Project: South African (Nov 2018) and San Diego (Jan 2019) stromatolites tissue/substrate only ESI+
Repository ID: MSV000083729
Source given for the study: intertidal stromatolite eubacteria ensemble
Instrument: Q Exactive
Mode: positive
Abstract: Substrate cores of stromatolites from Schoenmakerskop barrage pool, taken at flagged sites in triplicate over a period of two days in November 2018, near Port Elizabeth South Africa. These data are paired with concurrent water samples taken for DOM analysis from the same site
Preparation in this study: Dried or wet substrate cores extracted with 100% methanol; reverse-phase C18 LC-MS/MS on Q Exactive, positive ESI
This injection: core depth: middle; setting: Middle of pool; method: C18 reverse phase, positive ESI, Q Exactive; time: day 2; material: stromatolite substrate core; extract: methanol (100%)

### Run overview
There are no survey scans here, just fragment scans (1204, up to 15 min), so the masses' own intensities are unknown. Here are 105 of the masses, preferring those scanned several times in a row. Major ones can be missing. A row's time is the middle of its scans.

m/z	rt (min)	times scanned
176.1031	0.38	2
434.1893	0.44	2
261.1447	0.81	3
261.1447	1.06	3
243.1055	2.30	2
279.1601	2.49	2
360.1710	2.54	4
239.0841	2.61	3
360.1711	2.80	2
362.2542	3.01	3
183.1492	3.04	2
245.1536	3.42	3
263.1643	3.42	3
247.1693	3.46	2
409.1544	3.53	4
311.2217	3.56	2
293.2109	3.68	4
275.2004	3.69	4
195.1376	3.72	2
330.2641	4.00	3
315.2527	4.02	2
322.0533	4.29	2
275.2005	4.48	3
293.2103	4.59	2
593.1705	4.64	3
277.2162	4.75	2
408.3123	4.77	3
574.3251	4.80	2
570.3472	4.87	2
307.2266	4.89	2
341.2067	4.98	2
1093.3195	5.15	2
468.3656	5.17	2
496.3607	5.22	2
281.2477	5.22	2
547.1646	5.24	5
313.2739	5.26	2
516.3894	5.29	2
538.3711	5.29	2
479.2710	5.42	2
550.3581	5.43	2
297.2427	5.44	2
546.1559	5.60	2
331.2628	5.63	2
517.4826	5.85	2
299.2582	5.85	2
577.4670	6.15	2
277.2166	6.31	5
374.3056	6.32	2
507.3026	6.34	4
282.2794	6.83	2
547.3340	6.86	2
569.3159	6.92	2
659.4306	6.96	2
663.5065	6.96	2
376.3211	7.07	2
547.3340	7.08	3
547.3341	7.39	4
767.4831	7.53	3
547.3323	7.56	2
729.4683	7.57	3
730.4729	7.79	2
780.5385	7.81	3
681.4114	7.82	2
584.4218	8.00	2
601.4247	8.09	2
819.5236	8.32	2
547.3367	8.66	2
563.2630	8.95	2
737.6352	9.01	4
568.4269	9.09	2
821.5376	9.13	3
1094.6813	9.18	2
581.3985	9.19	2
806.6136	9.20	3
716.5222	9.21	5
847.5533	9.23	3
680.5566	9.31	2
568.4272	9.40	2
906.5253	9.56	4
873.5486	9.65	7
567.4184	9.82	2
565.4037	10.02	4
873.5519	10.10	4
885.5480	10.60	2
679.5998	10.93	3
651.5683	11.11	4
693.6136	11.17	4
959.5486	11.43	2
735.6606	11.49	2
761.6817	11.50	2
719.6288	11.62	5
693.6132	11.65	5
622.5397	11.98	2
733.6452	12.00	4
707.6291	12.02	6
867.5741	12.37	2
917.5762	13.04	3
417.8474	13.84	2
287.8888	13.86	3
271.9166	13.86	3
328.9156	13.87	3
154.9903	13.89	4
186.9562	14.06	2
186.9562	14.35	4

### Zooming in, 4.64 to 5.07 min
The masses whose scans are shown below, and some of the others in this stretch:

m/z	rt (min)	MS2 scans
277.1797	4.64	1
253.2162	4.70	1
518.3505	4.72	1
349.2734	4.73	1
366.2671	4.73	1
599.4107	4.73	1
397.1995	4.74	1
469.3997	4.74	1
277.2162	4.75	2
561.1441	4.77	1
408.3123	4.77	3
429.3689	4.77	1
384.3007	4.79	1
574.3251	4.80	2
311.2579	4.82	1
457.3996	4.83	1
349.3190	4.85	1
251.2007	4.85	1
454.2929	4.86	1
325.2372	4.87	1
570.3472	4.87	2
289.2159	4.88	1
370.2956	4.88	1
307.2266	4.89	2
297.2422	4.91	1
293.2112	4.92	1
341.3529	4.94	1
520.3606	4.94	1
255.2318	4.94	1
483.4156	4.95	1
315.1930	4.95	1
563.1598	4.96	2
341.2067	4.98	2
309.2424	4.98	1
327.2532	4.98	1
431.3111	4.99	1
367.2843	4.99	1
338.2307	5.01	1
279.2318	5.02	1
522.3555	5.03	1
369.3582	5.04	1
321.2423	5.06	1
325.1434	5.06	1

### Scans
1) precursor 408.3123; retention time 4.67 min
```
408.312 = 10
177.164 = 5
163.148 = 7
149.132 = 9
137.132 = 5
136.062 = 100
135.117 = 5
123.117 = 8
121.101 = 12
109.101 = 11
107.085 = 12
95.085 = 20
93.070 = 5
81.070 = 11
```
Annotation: C25H38N5+; most likely C25H37N5 as [M+H]+. No structure assigned. Estimated probability 0.87.
Possible structures for C25H37N5 [M+H]+ (probability):
- C=C1CCC2C(C)(C)CCCC2(C)C1CCC(C)=CCn1cnc2ncnc(N)c21 (in silico): 0.07
- CC(C)=CCCC(C)=CCCC(C)=CCCC(C)=CCn1cnc2ncnc(N)c21: 0.05
- CC(=CCn1cnc2ncnc(N)c21)CCC1(C)C(C)CCC2(C)C(C)=CCCC21 (in silico): 0.04
- CC(=CCn1cnc2ncnc(N)c21)CCC1(C)C2=CCCC(C)(C)C2CCC1C (in silico): 0.03
- something else: 0.81
Peak assignments:
- 81.070 = C6H9+
- 93.070 = C7H9+
- 95.085 = C7H11+
- 107.085 = C8H11+
- 109.101 = C8H13+
- 121.101 = C9H13+
- 123.117 = C9H15+
- 135.117 = C10H15+
- 136.062 = C5H6N5+
- 137.132 = C10H17+
- 149.132 = C11H17+
- 163.148 = C12H19+
- 177.164 = C13H21+
- 408.312 = C25H38N5+ (precursor)

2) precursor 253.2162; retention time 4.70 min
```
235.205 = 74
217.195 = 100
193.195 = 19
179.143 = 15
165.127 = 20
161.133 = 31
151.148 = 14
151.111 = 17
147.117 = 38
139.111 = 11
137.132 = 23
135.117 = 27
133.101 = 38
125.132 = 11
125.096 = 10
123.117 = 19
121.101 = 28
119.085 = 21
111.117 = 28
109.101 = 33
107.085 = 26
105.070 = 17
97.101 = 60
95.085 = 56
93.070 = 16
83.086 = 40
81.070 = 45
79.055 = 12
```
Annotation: Composition C16H29O2+; not identified further. Estimated probability 1.00. Likely class: Fatty Acyls.
Peak assignments:
- 79.055 = C6H7+ loss of C10H22O2
- 81.070 = C6H9+ loss of C10H20O2
- 83.086 = C6H11+ loss of C10H18O2
- 93.070 = C7H9+ loss of C9H20O2
- 95.085 = C7H11+ loss of C9H18O2
- 97.101 = C7H13+ loss of C9H16O2
- 105.070 = C8H9+
- 107.085 = C8H11+ loss of C8H18O2
- 109.101 = C8H13+ loss of C8H16O2
- 111.117 = C8H15+ loss of C8H14O2
- 119.085 = C9H11+
- 121.101 = C9H13+ loss of C7H16O2
- 123.117 = C9H15+ loss of C7H14O2
- 125.096 = C8H13O+ loss of C8H16O
- 125.132 = C9H17+ loss of C7H12O2
- 133.101 = C10H13+
- 135.117 = C10H15+ loss of C6H14O2
- 137.132 = C10H17+ loss of C6H12O2
- 139.111 = C9H15O+ loss of C7H14O
- 151.111 = C10H15O+ loss of C6H14O
- 151.148 = C11H19+ loss of C5H10O2
- 165.127 = C11H17O+ loss of C5H12O
- 179.143 = C12H19O+ loss of C4H10O
- 193.195 = C14H25+ loss of C2H4O2
- 217.195 = C16H25+ loss of 2 H2O
- 235.205 = C16H27O+ loss of H2O

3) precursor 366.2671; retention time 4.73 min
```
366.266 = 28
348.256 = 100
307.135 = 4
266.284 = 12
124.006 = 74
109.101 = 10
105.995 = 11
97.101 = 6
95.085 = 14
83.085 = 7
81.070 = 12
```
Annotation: C18H40NO4S+; most likely C18H39NO4S as [M+H]+. No structure assigned. Estimated probability 0.98. Likely class: Organic sulfonic acids and derivatives.
Possible structures for C18H39NO4S [M+H]+ (probability):
- 2-amino-3-hydroxy-octadecane-1-sulfonate, CCCCCCCCCCCCCCCC(O)C(N)CS(=O)(=O)O: 0.49
- something else: 0.51
Peak assignments:
- 81.070 = C6H9+
- 83.085 = C6H11+
- 95.085 = C7H11+
- 97.101 = C7H13+
- 105.995 = C2H4NO2S+
- 109.101 = C8H13+
- 124.006 = C2H6NO3S+
- 266.284 = C18H36N+
- 348.256 = C18H38NO3S+ loss of H2O
- 366.266 = C18H40NO4S+ (precursor)

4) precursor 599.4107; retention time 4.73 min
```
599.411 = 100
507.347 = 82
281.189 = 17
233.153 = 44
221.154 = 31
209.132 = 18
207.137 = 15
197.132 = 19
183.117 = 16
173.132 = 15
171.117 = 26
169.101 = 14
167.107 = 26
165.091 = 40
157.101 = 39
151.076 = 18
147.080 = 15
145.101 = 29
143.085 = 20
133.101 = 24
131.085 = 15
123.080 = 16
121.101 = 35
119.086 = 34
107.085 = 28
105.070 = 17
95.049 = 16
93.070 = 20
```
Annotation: Composition C40H55O4+; not identified further. Estimated probability 0.99. Likely class: Prenol lipids.
Peak assignments:
- 93.070 = C7H9+
- 95.049 = C6H7O+
- 105.070 = C8H9+
- 107.085 = C8H11+
- 119.086 = C9H11+
- 121.101 = C9H13+
- 123.080 = C8H11O+
- 131.085 = C10H11+
- 133.101 = C10H13+
- 143.085 = C11H11+
- 145.101 = C11H13+
- 147.080 = C10H11O+
- 151.076 = C9H11O2+
- 157.101 = C12H13+
- 165.091 = C10H13O2+
- 167.107 = C10H15O2+
- 169.101 = C13H13+
- 171.117 = C13H15+
- 173.132 = C13H17+
- 183.117 = C14H15+
- 197.132 = C15H17+
- 207.137 = C13H19O2+
- 209.132 = C16H17+
- 221.154 = C14H21O2+
- 233.153 = C15H21O2+
- 281.189 = C20H25O+
- 507.347 = C33H47O4+ loss of C7H8
- 599.411 = C40H55O4+ (precursor)

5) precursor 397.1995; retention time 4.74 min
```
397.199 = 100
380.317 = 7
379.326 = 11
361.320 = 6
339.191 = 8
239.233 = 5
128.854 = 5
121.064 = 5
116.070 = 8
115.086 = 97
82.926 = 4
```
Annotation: Tentative composition C22H30NaO5+. Another ion of the same compound would help confirm this.

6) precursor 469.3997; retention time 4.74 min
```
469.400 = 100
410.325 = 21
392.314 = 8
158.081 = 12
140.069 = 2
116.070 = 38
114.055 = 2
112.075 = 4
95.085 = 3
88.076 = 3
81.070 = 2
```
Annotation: Formula only (level 4): C27H52N2O4, [M+H]+.
Peak assignments:
- 81.070 = C6H9+
- 88.076 = C4H10NO+
- 95.085 = C7H11+
- 112.075 = C6H10NO+
- 114.055 = C5H8NO2+
- 116.070 = C5H10NO2+
- 158.081 = C7H12NO3+
- 392.314 = C24H42NO3+
- 410.325 = C24H44NO4+ loss of C3H9N
- 469.400 = C27H53N2O4+ (precursor)

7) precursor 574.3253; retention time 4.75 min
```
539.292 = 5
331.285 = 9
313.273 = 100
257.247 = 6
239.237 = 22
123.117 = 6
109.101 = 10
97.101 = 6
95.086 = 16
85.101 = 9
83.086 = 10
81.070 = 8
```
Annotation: A weak lead: SQMG 16:0, C25H48O11S, [M+NH4]+. Estimated probability 0.59.
Peak assignments:
- 81.070 = C6H9+
- 83.086 = C6H11+
- 85.101 = C6H13+
- 95.086 = C7H11+
- 97.101 = C7H13+
- 109.101 = C8H13+
- 123.117 = C9H15+
- 239.237 = C16H31O+
- 257.247 = C16H33O2+
- 313.273 = C19H37O3+
- 331.285 = C19H39O4+

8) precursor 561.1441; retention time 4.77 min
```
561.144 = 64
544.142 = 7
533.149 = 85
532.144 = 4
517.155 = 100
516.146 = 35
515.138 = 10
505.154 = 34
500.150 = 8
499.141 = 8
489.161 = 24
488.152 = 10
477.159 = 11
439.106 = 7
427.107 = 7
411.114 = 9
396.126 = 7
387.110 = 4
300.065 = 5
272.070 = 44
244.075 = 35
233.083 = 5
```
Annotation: Mass differences fit CO to 533.149, CO2 to 517.155, CH2O2 to 515.138. Tentative formulas, best first: C36H21N2O5+, score 0.26.

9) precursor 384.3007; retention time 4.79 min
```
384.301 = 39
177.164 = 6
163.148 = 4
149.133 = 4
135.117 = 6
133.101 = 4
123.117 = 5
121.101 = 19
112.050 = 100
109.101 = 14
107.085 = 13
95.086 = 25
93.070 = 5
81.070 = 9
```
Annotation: C24H38N3O+; most likely C24H37N3O as [M+H]+. No structure assigned. Estimated probability 0.71.
Peak assignments:
- 81.070 = C6H9+
- 93.070 = C7H9+
- 95.086 = C7H11+
- 107.085 = C8H11+
- 109.101 = C8H13+
- 112.050 = C4H6N3O+
- 121.101 = C9H13+
- 123.117 = C9H15+
- 133.101 = C10H13+
- 135.117 = C10H15+
- 149.133 = C11H17+
- 163.148 = C12H19+
- 177.164 = C13H21+
- 384.301 = C24H38N3O+ (precursor)

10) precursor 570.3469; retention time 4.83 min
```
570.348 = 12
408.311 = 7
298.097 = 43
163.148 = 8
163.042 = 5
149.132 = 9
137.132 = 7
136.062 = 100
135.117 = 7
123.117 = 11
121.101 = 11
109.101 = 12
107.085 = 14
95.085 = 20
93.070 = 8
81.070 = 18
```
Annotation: Low-mass fragments fit 163.148 C12H19+, 149.132 C11H17+, 137.132 C10H17+, 136.062 C5H6N5+, 135.117 C10H15+, 123.117 C9H15+, 121.101 C9H13+, 109.101 C8H13+, 107.085 C8H11+, 95.085 C7H11+, 93.070 C7H9+, 81.070 C6H9+.

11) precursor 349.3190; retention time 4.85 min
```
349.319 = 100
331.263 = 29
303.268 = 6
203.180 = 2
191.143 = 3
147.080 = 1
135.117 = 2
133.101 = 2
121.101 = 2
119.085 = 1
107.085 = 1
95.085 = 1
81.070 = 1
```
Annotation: Composition C20H42N2NaO+; not identified further. Another ion of the same compound would help confirm this.

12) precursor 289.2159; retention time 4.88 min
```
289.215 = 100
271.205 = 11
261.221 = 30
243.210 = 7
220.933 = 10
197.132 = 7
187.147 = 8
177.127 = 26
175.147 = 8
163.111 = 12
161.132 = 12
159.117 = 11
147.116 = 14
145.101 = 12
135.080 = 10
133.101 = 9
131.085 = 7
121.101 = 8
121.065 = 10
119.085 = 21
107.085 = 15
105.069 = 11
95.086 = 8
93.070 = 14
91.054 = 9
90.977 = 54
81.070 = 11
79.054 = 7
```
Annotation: Composition C19H29O2+; not identified further. Estimated probability 1.00.
Peak assignments:
- 79.054 = C6H7+
- 81.070 = C6H9+
- 91.054 = C7H7+ loss of C12H22O2
- 93.070 = C7H9+ loss of C12H20O2
- 95.086 = C7H11+ loss of C12H18O2
- 105.069 = C8H9+ loss of C11H20O2
- 107.085 = C8H11+ loss of C11H18O2
- 119.085 = C9H11+ loss of C10H18O2
- 121.065 = C8H9O+ loss of C11H20O
- 121.101 = C9H13+ loss of C10H16O2
- 131.085 = C10H11+ loss of C9H18O2
- 133.101 = C10H13+ loss of C9H16O2
- 135.080 = C9H11O+ loss of C10H18O
- 145.101 = C11H13+ loss of C8H16O2
- 147.116 = C11H15+ loss of C8H14O2
- 159.117 = C12H15+ loss of C7H14O2
- 161.132 = C12H17+ loss of C7H12O2
- 163.111 = C11H15O+ loss of C8H14O
- 175.147 = C13H19+ loss of C6H10O2
- 177.127 = C12H17O+ loss of C7H12O
- 187.147 = C14H19+ loss of C5H10O2
- 243.210 = C18H27+ loss of CH2O2
- 261.221 = C18H29O+ loss of CO
- 271.205 = C19H27O+ loss of H2O
- 289.215 = C19H29O2+ (precursor)

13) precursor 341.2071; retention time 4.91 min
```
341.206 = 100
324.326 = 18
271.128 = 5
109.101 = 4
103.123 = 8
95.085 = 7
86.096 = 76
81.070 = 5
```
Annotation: Tentative formulas, best first: C17H29N2O5+, score 0.76. If right, neutral C17H28N2O5, [M+H]+. Under C17H29N2O5+: fragments: 271.128 C12H19N2O5+, 109.101 C8H13+, 103.123 C5H15N2+, 95.085 C7H11+, 86.096 C5H12N+, 81.070 C6H9+.

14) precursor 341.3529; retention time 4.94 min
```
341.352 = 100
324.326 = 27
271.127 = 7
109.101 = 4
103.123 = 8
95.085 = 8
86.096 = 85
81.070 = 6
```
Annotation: C21H45N2O+; most likely C21H44N2O as [M+H]+. No structure assigned. Estimated probability 0.96. Likely class: Fatty Acyls.
Possible structures for C21H44N2O [M+H]+ (probability):
- N-(5-aminopentyl)hexadecanamide, CCCCCCCCCCCCCCCC(=O)NCCCCCN (in silico): 0.11
- something else: 0.89
Peak assignments:
- 81.070 = C6H9+
- 86.096 = C5H12N+
- 95.085 = C7H11+
- 103.123 = C5H15N2+
- 109.101 = C8H13+
- 324.326 = C21H42NO+ loss of NH3
- 341.352 = C21H45N2O+ (precursor)

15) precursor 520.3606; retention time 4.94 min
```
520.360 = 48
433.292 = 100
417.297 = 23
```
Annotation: Tentative composition C28H51NNaO6+. A better scan would help confirm this. Estimated probability 0.82.
Peak assignments:
- 417.297 = C24H42NaO4+ loss of C4H9NO2
- 433.292 = C24H42NaO5+ loss of C4H9NO
- 520.360 = C28H51NNaO6+ (precursor)

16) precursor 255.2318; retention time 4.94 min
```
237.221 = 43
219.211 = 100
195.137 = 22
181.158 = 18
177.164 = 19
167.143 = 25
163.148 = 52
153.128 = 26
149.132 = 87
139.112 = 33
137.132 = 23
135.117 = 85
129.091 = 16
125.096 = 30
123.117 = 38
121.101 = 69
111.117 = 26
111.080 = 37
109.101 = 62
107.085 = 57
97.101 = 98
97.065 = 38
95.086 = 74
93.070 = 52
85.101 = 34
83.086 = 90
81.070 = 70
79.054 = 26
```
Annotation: Composition C16H31O2+; not identified further. Estimated probability 1.00. Likely class: Fatty Acyls.
Peak assignments:
- 79.054 = C6H7+
- 81.070 = C6H9+ loss of C10H22O2
- 83.086 = C6H11+ loss of C10H20O2
- 85.101 = C6H13+ loss of C10H18O2
- 93.070 = C7H9+
- 95.086 = C7H11+ loss of C9H20O2
- 97.065 = C6H9O+ loss of C10H22O
- 97.101 = C7H13+ loss of C9H18O2
- 107.085 = C8H11+
- 109.101 = C8H13+ loss of C8H18O2
- 111.080 = C7H11O+ loss of C9H20O
- 111.117 = C8H15+ loss of C8H16O2
- 121.101 = C9H13+
- 123.117 = C9H15+ loss of C7H16O2
- 125.096 = C8H13O+ loss of C8H18O
- 129.091 = C7H13O2+ loss of C9H18
- 135.117 = C10H15+
- 137.132 = C10H17+ loss of C6H14O2
- 139.112 = C9H15O+ loss of C7H16O
- 153.128 = C10H17O+ loss of C6H14O
- 167.143 = C11H19O+ loss of C5H12O
- 177.164 = C13H21+
- 181.158 = C12H21O+ loss of C4H10O
- 219.211 = C16H27+ loss of 2 H2O
- 237.221 = C16H29O+ loss of H2O

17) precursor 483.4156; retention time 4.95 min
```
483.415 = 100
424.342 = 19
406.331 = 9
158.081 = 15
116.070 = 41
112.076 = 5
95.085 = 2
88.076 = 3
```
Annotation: Tentative composition C28H55N2O4+. Estimated probability 0.70. Likely class: Carboxylic acids and derivatives.
Peak assignments:
- 88.076 = C4H10NO+
- 95.085 = C7H11+
- 112.076 = C6H10NO+
- 116.070 = C5H10NO2+
- 158.081 = C7H12NO3+
- 406.331 = C25H44NO3+
- 424.342 = C25H46NO4+ loss of C3H9N
- 483.415 = C28H55N2O4+ (precursor)

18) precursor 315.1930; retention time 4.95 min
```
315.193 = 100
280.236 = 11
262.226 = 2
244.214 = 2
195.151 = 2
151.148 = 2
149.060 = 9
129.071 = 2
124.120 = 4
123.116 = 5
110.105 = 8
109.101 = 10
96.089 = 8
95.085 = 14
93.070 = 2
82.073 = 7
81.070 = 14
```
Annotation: Composition C18H28NaO3+; not identified further. Another ion of the same compound would help confirm this. Estimated probability 0.98.
Peak assignments:
- 81.070 = C6H9+
- 93.070 = C7H9+
- 95.085 = C7H11+
- 109.101 = C8H13+
- 123.116 = C9H15+ loss of C9H13NaO3
- 129.071 = C10H9+
- 149.060 = C9H9O2+ loss of C9H19NaO
- 151.148 = C11H19+ loss of C7H9NaO3
- 315.193 = C18H28NaO3+ (precursor)

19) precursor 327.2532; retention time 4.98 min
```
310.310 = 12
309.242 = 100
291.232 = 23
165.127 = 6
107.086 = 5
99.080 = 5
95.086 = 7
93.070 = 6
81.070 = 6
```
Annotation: Level 3: related to FA 18:2;O, with +CH2O (+30.0106 Da). 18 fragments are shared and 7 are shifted. So [M+H]+ of C19H34O4. Treat the relationship as a lead only.
Peak assignments:
- 81.070 = C6H9+
- 93.070 = C7H9+
- 95.086 = C7H11+
- 99.080 = C6H11O+
- 107.086 = C8H11+
- 165.127 = C11H17O+ loss of C8H18O3
- 291.232 = C19H31O2+ loss of 2 H2O
- 309.242 = C19H33O3+ loss of H2O

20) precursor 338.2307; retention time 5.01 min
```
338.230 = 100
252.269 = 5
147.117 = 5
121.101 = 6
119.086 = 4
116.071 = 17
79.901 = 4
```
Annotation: Low-mass fragments fit 147.117 C11H15+, 121.101 C9H13+, 119.086 C9H11+, 116.071 C5H10NO2+.

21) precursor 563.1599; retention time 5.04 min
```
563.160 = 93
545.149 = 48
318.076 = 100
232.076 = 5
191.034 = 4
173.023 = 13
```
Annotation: Tentative composition C36H23N2O5+. Estimated probability 0.57.
Peak assignments:
- 191.034 = C10H7O4+
- 232.076 = C16H10NO+
- 318.076 = C19H12NO4+
- 545.149 = C36H21N2O4+ loss of H2O
- 563.160 = C36H23N2O5+ (precursor)

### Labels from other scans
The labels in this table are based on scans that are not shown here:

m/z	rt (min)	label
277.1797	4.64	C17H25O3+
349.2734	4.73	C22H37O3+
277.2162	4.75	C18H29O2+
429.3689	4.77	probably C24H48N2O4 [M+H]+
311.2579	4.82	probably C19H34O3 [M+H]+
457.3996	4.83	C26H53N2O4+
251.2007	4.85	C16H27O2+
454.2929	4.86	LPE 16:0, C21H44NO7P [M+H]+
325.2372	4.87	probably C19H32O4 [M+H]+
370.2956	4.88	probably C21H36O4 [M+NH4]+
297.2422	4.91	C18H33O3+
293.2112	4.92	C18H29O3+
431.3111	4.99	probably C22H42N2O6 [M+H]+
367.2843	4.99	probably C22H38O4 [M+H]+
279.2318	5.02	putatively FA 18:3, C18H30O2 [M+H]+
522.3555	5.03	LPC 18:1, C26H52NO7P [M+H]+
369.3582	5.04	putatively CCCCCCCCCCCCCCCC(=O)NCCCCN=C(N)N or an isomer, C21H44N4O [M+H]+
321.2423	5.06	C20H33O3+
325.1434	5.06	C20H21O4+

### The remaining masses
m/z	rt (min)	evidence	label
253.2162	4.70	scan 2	C16H29O2+
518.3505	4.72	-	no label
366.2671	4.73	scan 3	probably C18H39NO4S [M+H]+
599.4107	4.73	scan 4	C40H55O4+
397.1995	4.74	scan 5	tentatively C22H30NaO5+
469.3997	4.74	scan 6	probably C27H52N2O4 [M+H]+
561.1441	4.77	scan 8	no label
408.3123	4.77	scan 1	probably C25H37N5 [M+H]+
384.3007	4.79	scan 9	probably C24H37N3O [M+H]+
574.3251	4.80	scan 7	tentatively SQMG 16:0, C25H48O11S [M+NH4]+
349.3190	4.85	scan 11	probably C20H42N2NaO+
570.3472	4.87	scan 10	no label
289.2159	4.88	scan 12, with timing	probably [M+H-2H2O]+ of the molecule that gives 325.2372 (C19H32O4)
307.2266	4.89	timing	probably [M+H-H2O]+ of the molecule that gives 325.2372 (C19H32O4)
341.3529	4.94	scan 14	probably C21H44N2O [M+H]+
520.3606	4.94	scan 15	tentatively C28H51NNaO6+
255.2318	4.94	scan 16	C16H31O2+
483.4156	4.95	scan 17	tentatively C28H55N2O4+
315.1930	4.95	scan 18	probably C18H28NaO3+
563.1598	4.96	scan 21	tentatively C36H23N2O5+
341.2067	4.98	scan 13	no label
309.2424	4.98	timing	probably [M+H-H2O]+ of the molecule that gives 327.2532 (C19H34O4)
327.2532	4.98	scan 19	probably C19H34O4 [M+H]+
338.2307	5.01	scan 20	no label

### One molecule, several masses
- At 4.87 min, 3 masses probably come from one molecule, C19H32O4: 325.2372 [M+H]+, 307.2266 [M+H-H2O]+ and 289.2159 [M+H-2H2O]+.
- At 4.98 min, 2 masses probably come from one molecule, C19H34O4: 327.2532 [M+H]+ and 309.2424 [M+H-H2O]+.